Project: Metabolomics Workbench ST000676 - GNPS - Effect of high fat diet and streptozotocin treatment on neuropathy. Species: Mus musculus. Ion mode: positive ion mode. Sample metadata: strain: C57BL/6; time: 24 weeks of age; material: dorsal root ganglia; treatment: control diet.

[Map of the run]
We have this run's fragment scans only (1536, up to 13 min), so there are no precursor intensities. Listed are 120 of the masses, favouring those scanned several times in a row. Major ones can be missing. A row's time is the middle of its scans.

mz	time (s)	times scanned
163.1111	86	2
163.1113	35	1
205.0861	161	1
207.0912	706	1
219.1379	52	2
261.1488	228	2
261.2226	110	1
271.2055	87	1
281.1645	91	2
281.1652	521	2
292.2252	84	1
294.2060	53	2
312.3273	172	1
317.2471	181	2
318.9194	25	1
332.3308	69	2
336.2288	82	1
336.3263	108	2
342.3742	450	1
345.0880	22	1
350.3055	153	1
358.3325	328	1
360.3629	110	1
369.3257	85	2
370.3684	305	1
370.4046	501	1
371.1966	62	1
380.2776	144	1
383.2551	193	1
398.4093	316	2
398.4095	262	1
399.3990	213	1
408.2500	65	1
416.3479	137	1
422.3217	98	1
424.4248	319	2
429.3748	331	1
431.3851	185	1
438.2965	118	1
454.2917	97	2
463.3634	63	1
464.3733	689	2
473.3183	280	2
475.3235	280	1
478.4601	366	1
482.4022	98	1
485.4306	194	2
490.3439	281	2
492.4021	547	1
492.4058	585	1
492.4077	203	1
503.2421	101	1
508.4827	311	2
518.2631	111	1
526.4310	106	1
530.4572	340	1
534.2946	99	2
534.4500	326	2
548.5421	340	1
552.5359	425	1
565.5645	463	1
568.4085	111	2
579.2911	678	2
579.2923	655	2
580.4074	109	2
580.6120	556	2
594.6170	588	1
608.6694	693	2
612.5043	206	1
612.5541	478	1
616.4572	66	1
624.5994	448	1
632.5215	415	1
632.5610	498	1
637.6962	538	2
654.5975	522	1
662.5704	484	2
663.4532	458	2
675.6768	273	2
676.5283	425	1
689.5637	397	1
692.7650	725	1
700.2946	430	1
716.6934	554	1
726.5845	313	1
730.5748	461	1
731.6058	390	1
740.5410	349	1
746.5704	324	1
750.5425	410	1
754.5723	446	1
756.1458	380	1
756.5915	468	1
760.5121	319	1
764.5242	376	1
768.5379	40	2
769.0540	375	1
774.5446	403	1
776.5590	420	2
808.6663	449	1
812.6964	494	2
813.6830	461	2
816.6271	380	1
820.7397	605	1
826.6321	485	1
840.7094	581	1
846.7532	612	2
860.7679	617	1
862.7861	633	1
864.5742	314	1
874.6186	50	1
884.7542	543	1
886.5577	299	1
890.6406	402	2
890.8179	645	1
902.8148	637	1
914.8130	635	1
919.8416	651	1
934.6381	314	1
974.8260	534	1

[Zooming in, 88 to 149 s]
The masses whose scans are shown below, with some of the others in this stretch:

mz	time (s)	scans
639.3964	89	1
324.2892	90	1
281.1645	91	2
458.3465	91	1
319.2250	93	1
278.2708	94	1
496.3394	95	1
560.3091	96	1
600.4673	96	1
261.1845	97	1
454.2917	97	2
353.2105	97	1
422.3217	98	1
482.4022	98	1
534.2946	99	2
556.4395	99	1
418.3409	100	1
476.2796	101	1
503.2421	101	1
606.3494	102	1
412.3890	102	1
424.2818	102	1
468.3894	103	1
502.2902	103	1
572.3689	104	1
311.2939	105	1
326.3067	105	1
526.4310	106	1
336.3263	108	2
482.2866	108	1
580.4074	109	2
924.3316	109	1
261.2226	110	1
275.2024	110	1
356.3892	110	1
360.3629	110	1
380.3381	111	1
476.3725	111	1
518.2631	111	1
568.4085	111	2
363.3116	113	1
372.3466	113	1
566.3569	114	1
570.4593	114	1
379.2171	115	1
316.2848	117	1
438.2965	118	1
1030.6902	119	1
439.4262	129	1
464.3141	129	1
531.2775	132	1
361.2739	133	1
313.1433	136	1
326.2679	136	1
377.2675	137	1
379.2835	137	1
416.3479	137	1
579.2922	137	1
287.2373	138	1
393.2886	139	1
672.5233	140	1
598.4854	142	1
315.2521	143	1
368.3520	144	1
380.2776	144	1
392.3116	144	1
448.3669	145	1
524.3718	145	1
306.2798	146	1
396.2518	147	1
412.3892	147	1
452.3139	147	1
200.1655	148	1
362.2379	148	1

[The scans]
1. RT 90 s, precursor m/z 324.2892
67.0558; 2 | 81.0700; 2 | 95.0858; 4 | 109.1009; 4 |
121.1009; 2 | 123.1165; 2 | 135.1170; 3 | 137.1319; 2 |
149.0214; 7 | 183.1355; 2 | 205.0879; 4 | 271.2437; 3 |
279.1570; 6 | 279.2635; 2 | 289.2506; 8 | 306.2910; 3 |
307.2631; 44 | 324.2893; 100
Ion formula C20H38NO2+; adduct and structure open.
Annotated peaks: m/z 324.2893 precursor; m/z 307.2631 C20H35O2+; m/z 289.2506 C20H33O+; m/z 271.2437 C20H31+; m/z 137.1319 C10H17+; m/z 135.1170 C10H15+; m/z 123.1165 C9H15+; m/z 121.1009 C9H13+; m/z 109.1009 C8H13+; m/z 95.0858 C7H11+; m/z 81.0700 C6H9+

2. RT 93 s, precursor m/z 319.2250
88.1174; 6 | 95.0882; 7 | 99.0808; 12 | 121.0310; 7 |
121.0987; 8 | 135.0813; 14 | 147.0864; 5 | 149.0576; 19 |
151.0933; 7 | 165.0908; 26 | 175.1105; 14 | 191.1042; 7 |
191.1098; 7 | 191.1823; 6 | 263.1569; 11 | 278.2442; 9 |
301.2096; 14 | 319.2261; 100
Tentative composition C20H31O3+.

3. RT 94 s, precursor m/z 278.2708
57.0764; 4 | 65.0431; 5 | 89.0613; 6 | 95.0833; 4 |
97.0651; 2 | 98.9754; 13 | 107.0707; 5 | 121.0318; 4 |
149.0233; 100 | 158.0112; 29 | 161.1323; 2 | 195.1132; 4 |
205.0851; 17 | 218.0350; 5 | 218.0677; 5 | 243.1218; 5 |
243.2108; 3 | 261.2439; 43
Losses from the precursor: NH3 to 261.2439. Low-mass fragments fit 107.0707 C4H11O3+. Formula: undetermined. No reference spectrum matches.

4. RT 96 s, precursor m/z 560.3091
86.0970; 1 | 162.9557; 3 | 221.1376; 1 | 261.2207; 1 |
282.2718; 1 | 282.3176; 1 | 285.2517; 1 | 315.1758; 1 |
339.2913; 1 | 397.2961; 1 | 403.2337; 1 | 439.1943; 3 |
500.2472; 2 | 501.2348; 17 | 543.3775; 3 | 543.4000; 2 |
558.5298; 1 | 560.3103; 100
A weak lead: LPC 18:1, C26H52NO7P, [M+K]+. This scan alone may not settle the call.
Annotated peaks: m/z 560.3103 precursor; m/z 501.2348 C23H43KO7P+; m/z 282.3176 C19H40N+; m/z 261.2207 C18H29O+; m/z 162.9557 C2H5KO4P+

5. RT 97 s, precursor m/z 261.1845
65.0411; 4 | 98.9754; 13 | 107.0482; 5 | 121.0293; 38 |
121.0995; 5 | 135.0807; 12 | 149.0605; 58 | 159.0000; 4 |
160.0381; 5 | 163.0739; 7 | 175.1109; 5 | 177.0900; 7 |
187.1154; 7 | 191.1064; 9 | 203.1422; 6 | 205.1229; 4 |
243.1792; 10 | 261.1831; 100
Ion formula C17H25O2+; adduct and structure open.
Annotated peaks: m/z 261.1831 precursor; m/z 205.1229 C13H17O2+; m/z 203.1422 C14H19O+; m/z 191.1064 C12H15O2+; m/z 177.0900 C11H13O2+; m/z 175.1109 C12H15O+; m/z 149.0605 C9H9O2+; m/z 135.0807 C9H11O+; m/z 121.0293 C7H5O2+; m/z 107.0482 C7H7O+

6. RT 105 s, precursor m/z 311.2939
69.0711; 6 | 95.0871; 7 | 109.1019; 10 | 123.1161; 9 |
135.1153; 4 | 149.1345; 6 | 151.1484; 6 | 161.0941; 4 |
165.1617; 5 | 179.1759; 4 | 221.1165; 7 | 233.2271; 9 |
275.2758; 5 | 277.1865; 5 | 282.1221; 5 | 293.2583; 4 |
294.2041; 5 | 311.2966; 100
Ion formula C20H39O2+; adduct and structure open.

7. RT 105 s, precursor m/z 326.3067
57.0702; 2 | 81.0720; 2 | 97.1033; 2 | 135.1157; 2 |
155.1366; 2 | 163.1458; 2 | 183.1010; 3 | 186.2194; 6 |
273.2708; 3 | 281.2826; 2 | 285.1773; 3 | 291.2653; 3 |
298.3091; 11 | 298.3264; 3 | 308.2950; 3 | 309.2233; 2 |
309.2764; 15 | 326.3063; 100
Ion formula C20H40NO2+; adduct and structure open.

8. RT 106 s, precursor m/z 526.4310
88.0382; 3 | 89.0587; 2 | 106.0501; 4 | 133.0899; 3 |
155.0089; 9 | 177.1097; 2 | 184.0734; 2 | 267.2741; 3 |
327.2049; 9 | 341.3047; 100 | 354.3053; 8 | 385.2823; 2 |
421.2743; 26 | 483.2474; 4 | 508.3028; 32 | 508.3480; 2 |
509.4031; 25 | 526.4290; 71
Tentative composition C27H60NO8+.

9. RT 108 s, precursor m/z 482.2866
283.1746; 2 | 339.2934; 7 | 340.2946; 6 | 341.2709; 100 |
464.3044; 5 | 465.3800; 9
Ion formula C22H45NO8P+; adduct and structure open. Class: Glycerophospholipids.
Annotated peaks: m/z 341.2709 C20H37O4+

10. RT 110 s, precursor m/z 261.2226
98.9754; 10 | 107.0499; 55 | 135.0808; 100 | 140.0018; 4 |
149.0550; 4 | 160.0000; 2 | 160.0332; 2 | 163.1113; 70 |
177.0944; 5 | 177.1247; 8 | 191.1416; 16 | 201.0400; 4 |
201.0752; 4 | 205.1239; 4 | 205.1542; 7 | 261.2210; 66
Tentative formulas, best first: C18H29O+, score 0.64. If C18H29O+: assigned ions: 191.1416 C13H19O+, 163.1113 C11H15O+, 135.0808 C9H11O+, 107.0499 C7H7O+. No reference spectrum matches.

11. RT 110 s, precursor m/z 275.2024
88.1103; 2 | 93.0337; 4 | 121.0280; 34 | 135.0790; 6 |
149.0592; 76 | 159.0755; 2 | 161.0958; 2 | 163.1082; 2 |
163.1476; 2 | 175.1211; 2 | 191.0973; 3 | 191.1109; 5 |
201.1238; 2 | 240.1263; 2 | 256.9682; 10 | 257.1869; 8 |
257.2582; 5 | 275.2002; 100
Tentative formulas, best first: C18H27O2+, score 0.30; C15H31O2S+, score 0.08. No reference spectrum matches.

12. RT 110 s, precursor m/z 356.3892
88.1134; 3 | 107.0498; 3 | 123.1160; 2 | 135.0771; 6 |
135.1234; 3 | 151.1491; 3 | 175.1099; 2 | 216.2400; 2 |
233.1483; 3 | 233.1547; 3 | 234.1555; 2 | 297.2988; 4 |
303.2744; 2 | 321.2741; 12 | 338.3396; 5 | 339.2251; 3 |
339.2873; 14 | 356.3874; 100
Low-mass fragments fit 151.1491 C11H19+, 88.1134 C5H14N+. Formula: undetermined. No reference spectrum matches.

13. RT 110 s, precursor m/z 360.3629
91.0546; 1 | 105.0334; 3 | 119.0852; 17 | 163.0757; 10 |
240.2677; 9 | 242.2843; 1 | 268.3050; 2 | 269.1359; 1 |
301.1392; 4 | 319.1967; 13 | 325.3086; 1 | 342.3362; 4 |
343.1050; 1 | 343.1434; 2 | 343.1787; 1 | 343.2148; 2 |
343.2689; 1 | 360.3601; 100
[M]+ of C25H46N; a weak lead is (4-ethylphenyl)methyl-dimethyl-tetradecylazanium, CCCCCCCCCCCCCC[N+](C)(C)Cc1ccc(CC)cc1 or something close to it.

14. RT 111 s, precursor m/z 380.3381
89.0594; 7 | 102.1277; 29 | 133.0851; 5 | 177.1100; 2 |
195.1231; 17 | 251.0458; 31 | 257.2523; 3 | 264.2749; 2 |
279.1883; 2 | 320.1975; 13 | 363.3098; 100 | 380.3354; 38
Ion formula C20H46NO5+; adduct and structure open. Class: Organooxygen compounds.
Annotated peaks: m/z 380.3354 precursor; m/z 363.3098 C20H43O5+; m/z 195.1231 C8H19O5+

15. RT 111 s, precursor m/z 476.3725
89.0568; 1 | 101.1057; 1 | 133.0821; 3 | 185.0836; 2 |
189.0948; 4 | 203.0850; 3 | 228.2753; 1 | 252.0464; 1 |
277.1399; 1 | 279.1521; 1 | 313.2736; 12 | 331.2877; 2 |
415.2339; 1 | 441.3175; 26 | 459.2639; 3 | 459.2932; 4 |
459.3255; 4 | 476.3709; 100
Tentative composition C29H50NO4+. This spectrum alone may not be enough to confirm it.

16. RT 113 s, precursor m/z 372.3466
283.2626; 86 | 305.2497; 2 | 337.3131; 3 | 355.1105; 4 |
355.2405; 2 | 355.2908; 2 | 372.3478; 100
Ion formula C22H46NO3+; adduct and structure open.
Annotated peaks: m/z 372.3478 precursor; m/z 283.2626 C18H35O2+

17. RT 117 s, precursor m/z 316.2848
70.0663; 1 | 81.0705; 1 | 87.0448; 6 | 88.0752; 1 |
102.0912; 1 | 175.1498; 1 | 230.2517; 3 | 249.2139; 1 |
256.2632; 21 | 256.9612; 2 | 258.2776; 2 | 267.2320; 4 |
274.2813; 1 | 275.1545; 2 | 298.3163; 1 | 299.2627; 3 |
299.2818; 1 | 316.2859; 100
Ion formula C18H38NO3+; adduct and structure open.
Structure candidates for C18H37NO3 [M+H]+, most likely first: 2-[dodecyl(2-hydroxyethyl)amino]ethyl acetate, CCCCCCCCCCCCN(CCO)CCOC(C)=O (0.26); none of these (0.74)
Annotated peaks: m/z 316.2859 precursor; m/z 267.2320 C17H31O2+; m/z 258.2776 C16H36NO+; m/z 256.2632 C16H34NO+; m/z 102.0912 C5H12NO+; m/z 88.0752 C4H10NO+; m/z 87.0448 C4H7O2+

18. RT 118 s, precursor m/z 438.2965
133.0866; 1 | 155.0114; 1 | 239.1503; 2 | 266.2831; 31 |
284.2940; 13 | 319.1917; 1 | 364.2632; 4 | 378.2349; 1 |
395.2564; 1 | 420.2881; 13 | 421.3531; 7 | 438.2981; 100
Level 3: C21H44NO6P | [M+H]+ | LPE O-16:1 or isomer. Class: ether lysophosphatidylethanolamine.
Annotated peaks: m/z 438.2981 precursor; m/z 420.2881 C21H43NO5P+; m/z 284.2940 C18H38NO+; m/z 266.2831 C18H36N+; m/z 155.0114 C3H8O5P+

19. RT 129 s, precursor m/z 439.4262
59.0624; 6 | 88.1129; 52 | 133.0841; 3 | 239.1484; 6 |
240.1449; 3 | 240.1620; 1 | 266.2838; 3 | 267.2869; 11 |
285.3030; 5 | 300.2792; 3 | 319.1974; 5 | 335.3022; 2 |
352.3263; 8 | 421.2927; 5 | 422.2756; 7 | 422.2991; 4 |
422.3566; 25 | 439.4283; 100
Tentative composition C27H55N2O2+.

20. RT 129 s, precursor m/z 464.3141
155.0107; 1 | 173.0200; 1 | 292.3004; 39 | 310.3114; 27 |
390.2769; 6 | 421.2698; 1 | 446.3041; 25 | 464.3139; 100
[M+H]+ of LPE O-18:2, C23H46NO6P.
Annotated peaks: m/z 464.3139 precursor; m/z 446.3041 C23H45NO5P+; m/z 390.2769 C20H41NO4P+; m/z 310.3114 C20H40NO+; m/z 292.3004 C20H38N+

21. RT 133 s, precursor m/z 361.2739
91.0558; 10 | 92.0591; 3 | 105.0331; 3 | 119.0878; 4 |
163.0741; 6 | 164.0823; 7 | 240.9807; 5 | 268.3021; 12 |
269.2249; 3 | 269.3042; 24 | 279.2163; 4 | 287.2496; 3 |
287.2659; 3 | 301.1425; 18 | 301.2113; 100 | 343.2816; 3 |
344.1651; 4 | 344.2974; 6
Tentative composition C23H37O3+. Another ion of the same compound would help confirm this.

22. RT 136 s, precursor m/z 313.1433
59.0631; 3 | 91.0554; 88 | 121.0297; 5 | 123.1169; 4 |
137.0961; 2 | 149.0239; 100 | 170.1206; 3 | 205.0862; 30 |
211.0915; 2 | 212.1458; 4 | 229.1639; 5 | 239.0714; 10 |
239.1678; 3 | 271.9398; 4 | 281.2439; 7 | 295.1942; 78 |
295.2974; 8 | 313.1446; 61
[M+H]+ of C19H20O4: Benzyl butyl phthalate, CCCCOC(=O)c1ccccc1C(=O)OCc1ccccc1, or an isomer much like it. Class: Benzene and substituted derivatives.
Annotated peaks: m/z 313.1446 precursor; m/z 239.0714 C15H11O3+; m/z 205.0862 C12H13O3+; m/z 149.0239 C8H5O3+; m/z 121.0297 C7H5O2+; m/z 91.0554 C7H7+

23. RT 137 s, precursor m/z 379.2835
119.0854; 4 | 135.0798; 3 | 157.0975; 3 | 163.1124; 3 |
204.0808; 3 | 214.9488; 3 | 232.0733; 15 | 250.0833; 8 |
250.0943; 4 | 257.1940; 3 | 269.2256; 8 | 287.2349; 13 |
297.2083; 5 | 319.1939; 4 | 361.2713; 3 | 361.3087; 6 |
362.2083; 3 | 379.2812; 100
Tentative composition C23H39O4+.

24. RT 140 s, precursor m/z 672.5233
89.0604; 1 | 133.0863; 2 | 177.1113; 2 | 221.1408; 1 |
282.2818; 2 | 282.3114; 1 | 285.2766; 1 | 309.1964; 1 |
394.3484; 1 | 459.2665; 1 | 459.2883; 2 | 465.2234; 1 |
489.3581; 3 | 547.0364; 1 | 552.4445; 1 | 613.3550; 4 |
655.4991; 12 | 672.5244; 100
Likely formula C34H70O11 ([M+NH4]+, ion C34H74NO11+). Class: Organooxygen compounds. This scan alone may not settle the call.
Structure candidates for C34H70O11 [M+NH4]+, most likely first: CCCCCCCCCCCCCCOCCOCCOCCOCCOCCOCCOCCOCCOCCOCCO (0.33); none of these (0.67)
Annotated peaks: m/z 672.5244 precursor; m/z 655.4991 C34H71O11+; m/z 552.4445 C29H62NO8+; m/z 177.1113 C8H17O4+; m/z 133.0863 C6H13O3+; m/z 89.0604 C4H9O2+

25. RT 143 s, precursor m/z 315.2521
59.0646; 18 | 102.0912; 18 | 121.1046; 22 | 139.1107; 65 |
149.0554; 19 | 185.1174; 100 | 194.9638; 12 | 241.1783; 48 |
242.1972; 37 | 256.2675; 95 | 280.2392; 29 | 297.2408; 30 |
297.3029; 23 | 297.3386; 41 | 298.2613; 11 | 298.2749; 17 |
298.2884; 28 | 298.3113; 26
Losses from the precursor: H2O to 297.2408. Formula: undetermined. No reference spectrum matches.

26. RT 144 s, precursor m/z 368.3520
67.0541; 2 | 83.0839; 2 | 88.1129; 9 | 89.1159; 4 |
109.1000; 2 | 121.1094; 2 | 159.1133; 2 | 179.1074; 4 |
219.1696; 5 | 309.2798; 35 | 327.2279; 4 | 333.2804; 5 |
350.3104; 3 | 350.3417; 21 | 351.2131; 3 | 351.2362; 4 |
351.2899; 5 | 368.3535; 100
Ion formula C23H46NO2+; adduct and structure open.
Annotated peaks: m/z 368.3535 precursor; m/z 350.3417 C23H44NO+; m/z 309.2798 C20H37O2+; m/z 109.1000 C8H13+; m/z 88.1129 C5H14N+; m/z 67.0541 C5H7+

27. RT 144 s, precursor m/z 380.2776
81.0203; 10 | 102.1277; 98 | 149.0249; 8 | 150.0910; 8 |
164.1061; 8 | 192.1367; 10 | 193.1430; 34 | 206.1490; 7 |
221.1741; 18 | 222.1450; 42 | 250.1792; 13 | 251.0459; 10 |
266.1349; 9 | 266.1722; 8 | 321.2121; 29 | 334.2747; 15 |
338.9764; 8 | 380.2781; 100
Losses from the precursor: CH2O2 to 334.2747. Low-mass fragments fit 102.1277 C6H16N+. Formula: undetermined. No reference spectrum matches.

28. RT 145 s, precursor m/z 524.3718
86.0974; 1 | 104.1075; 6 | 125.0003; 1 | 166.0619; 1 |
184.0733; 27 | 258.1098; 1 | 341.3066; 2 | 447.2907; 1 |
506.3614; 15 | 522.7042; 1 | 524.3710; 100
Level 3: LPC 18:0 | C26H54NO7P | [M+H]+.
Annotated peaks: m/z 524.3710 precursor; m/z 506.3614 C26H53NO6P+; m/z 341.3066 C21H41O3+; m/z 184.0733 C5H15NO4P+; m/z 125.0003 C2H6O4P+; m/z 104.1075 C5H14NO+

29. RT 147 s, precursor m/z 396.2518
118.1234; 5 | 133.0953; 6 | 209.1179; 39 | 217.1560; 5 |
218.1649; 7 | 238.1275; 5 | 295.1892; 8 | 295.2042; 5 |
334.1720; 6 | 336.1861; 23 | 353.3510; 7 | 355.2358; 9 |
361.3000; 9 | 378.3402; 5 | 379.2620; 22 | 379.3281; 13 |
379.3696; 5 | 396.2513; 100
Low-mass fragments fit 118.1234 C6H16NO+. Formula: undetermined. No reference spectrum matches.

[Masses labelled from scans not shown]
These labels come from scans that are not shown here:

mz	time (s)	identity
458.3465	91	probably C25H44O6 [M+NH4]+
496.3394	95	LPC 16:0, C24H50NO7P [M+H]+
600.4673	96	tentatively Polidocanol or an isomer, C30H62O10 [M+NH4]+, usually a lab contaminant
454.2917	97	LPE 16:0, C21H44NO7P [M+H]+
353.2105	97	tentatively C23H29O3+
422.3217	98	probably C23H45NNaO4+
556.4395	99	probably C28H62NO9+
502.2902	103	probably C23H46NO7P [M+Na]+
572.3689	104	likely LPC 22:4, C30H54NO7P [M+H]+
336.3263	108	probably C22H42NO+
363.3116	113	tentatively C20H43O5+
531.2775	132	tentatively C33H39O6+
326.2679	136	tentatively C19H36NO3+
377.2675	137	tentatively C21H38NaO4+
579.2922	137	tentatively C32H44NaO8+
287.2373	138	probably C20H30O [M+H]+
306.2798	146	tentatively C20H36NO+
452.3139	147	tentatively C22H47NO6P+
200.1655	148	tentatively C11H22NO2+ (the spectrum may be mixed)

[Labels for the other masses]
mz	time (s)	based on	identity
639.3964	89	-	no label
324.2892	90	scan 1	C20H38NO2+
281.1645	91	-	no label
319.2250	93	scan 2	tentatively C20H31O3+
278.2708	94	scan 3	no label
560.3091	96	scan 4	tentatively LPC 18:1, C26H52NO7P [M+K]+
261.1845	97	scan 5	C17H25O2+
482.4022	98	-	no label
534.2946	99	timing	probably [M+K]+ of the molecule that gives 496.3394 (LPC 16:0)
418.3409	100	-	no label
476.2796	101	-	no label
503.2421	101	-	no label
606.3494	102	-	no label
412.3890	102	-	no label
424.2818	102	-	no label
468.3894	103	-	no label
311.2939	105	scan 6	probably C20H39O2+
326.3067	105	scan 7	probably C20H40NO2+
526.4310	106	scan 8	tentatively C27H60NO8+
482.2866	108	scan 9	C22H45NO8P+
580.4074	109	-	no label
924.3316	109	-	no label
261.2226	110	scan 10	no label
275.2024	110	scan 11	no label
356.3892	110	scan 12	no label
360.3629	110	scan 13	tentatively (4-ethylphenyl)methyl-dimethyl-tetradecylazanium or an isomer, C25H46N [M]+, usually a lab contaminant
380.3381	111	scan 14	C20H46NO5+
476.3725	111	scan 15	tentatively C29H50NO4+
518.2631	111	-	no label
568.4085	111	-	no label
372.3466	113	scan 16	C22H46NO3+
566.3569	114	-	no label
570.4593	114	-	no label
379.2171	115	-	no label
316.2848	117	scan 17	C18H38NO3+
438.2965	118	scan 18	tentatively LPE O-16:1 or an isomer, C21H44NO6P [M+H]+
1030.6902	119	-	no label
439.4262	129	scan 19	tentatively C27H55N2O2+
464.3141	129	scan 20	LPE O-18:2, C23H46NO6P [M+H]+
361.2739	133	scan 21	tentatively C23H37O3+
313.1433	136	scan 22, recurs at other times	Benzyl butyl phthalate or an isomer, C19H20O4 [M+H]+, usually a lab contaminant (perhaps background, or a peak's tail)
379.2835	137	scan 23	tentatively C23H39O4+
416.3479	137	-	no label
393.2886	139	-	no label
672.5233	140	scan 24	probably C34H70O11 [M+NH4]+
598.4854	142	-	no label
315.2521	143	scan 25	no label
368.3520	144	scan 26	C23H46NO2+
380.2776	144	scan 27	no label
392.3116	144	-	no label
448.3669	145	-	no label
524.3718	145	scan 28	LPC 18:0, C26H54NO7P [M+H]+
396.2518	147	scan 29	no label
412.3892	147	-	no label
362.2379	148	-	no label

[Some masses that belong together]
- At 95 s, 2 masses probably come from one molecule, LPC 16:0 (C24H50NO7P): 496.3394 [M+H]+ and 534.2946 [M+K]+.